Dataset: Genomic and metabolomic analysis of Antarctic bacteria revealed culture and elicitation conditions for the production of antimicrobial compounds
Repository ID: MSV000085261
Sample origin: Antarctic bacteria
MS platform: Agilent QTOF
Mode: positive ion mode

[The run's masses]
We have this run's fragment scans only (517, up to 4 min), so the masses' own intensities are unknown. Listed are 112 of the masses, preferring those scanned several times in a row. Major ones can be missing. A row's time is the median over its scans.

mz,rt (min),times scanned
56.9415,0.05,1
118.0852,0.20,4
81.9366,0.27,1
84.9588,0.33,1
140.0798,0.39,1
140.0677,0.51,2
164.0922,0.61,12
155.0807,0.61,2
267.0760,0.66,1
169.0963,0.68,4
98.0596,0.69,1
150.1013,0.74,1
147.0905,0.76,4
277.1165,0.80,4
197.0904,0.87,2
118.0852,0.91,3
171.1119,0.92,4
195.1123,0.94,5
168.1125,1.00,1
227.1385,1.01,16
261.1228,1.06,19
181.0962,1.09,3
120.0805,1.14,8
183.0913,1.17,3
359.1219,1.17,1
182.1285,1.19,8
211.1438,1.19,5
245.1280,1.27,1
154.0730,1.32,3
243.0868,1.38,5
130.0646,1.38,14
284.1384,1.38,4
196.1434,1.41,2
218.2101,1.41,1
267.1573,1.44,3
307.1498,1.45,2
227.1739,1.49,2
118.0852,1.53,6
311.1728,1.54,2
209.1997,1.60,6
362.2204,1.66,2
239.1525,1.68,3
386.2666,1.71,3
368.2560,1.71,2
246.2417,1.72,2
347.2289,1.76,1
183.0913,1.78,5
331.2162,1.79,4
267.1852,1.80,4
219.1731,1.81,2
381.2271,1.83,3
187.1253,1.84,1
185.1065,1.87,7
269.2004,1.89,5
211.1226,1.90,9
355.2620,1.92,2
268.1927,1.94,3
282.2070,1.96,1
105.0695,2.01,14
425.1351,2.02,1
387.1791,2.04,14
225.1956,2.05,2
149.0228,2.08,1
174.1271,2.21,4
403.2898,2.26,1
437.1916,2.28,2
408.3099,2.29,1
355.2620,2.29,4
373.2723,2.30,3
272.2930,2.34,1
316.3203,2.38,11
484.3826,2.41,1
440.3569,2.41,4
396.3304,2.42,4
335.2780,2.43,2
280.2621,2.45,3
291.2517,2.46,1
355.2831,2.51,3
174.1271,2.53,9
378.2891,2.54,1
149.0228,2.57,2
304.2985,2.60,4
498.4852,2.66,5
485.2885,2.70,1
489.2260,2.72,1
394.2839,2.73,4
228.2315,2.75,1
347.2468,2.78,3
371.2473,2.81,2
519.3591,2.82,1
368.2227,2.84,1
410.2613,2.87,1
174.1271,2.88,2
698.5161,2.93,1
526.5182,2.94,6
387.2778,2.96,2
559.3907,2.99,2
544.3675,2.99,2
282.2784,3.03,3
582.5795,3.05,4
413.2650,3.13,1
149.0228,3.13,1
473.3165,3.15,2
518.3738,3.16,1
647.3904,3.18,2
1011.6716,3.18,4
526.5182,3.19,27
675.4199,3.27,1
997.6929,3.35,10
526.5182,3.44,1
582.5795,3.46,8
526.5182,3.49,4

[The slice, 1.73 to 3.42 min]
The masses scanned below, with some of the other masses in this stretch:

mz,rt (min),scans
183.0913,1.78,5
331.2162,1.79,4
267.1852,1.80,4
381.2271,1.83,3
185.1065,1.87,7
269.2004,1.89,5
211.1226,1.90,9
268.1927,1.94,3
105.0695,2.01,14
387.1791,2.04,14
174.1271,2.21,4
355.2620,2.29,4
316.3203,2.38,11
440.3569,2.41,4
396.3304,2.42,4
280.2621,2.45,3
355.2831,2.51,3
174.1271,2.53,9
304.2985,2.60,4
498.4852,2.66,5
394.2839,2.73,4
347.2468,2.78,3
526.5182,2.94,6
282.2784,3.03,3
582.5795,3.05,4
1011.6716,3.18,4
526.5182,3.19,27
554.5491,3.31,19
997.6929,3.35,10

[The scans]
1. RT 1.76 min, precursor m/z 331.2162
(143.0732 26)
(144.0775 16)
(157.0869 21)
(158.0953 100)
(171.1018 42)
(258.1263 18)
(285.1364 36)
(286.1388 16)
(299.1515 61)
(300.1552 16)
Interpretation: [M]+ of C23H27N2; best candidate, uncertain: CN1C(=CC2=[N+](C)c3ccccc3C2(C)C)C(C)(C)c2ccccc21.

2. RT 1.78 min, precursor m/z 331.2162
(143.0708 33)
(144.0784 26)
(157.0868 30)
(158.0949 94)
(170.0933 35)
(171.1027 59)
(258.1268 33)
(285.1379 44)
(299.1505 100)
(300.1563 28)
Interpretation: Ion formula probably C23H27N2+. Some main peaks are unassigned, so the spectrum may be mixed.

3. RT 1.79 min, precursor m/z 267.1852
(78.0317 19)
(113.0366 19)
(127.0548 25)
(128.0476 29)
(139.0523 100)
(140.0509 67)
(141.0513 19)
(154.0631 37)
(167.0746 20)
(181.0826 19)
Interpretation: Reads as calcium adduct ion (CaC14H29NO+). (p = 0.55)

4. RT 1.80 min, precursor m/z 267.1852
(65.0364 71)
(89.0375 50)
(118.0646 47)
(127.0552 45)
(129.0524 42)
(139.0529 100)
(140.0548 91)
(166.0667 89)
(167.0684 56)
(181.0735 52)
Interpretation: Ion formula probably C18H23N2+. A better scan would help confirm this. Some main peaks are unassigned, so the spectrum may be mixed.

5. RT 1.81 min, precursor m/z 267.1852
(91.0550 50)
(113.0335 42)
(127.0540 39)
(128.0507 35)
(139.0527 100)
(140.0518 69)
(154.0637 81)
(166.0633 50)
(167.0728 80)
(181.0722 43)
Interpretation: Reads as calcium adduct ion (CaC14H29NO+). (p = 0.55)

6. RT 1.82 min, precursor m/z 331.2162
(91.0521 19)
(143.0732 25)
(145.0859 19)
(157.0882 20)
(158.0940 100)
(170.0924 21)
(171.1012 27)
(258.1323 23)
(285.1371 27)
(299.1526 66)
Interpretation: Ion formula probably C23H27N2+. A better scan would help confirm this. Some main peaks are unassigned, so the spectrum may be mixed.

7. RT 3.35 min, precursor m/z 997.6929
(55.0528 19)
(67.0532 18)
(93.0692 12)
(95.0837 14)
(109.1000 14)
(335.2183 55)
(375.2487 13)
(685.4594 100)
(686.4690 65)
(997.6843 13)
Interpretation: Ion formula probably C57H98NaO12+.

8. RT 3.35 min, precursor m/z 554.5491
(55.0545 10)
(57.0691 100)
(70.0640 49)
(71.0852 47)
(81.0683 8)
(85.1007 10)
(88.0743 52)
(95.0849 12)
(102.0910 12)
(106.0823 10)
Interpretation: Ion formula probably C35H72NO3+. (p = 0.88)

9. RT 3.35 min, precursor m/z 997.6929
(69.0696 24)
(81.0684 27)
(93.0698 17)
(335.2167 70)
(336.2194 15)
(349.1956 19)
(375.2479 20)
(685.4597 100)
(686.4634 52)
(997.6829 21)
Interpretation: Ion formula probably C57H98NaO12+.

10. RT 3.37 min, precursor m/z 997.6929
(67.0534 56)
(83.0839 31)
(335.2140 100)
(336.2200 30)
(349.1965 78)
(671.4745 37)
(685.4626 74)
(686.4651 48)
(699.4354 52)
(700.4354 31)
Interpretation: Assigned ions: 83.0839 C6H11+, 67.0534 C5H7+. Composition C57H98NaO12+; not identified further. (p = 0.95) Likely class: Glycerolipids.

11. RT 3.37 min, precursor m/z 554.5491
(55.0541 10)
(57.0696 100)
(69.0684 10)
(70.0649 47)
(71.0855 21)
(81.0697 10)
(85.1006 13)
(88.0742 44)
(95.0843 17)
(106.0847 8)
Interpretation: Fragments: 71.0855 C5H11+, 57.0696 C4H9+. Ion formula probably C35H72NO3+. (p = 0.88)

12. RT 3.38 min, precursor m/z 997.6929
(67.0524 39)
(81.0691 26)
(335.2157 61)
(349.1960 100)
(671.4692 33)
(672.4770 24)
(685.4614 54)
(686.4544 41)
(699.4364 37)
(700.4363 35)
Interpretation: C57H98NaO12+; most likely C57H98O12 as [M+Na]+. No structure assigned. (p = 0.92) Likely class: Glycerolipids.

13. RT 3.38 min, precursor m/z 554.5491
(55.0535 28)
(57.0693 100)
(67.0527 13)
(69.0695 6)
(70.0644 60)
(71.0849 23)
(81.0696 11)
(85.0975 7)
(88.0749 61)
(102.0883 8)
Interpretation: Ion formula probably C35H72NO3+. (p = 0.88)

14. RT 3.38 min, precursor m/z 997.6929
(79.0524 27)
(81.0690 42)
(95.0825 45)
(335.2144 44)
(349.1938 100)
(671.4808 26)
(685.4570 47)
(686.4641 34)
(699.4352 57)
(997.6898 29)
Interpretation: Ion formula probably C57H98NaO12+. A better scan would help confirm this. (p = 0.71)

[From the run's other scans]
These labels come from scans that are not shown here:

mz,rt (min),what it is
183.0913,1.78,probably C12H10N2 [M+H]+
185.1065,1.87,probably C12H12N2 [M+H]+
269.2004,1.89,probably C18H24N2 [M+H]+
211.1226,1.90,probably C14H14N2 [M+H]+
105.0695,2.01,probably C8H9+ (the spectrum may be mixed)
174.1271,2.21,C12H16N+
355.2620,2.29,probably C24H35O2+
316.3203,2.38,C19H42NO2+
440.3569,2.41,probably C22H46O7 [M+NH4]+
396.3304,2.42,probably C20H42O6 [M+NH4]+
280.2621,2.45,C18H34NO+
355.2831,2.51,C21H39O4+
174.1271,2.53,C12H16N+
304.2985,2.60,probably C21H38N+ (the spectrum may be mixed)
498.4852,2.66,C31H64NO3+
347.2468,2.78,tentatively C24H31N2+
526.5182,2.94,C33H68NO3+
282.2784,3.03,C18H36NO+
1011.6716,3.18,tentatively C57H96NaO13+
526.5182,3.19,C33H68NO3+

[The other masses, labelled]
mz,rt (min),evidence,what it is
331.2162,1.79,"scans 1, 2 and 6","tentatively CN1C(=CC2=[N+](C)c3ccccc3C2(C)C)C(C)(C)c2ccccc21, C23H27N2 [M]+, usually a lab contaminant"
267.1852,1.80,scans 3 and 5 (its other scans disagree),probably a calcium adduct ion
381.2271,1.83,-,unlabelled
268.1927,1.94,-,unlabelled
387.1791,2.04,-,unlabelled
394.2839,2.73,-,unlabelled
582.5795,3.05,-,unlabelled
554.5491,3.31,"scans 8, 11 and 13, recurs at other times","tentatively C35H72NO3+ (perhaps background, or a peak's tail)"
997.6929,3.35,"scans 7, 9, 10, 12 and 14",probably C57H98O12 [M+Na]+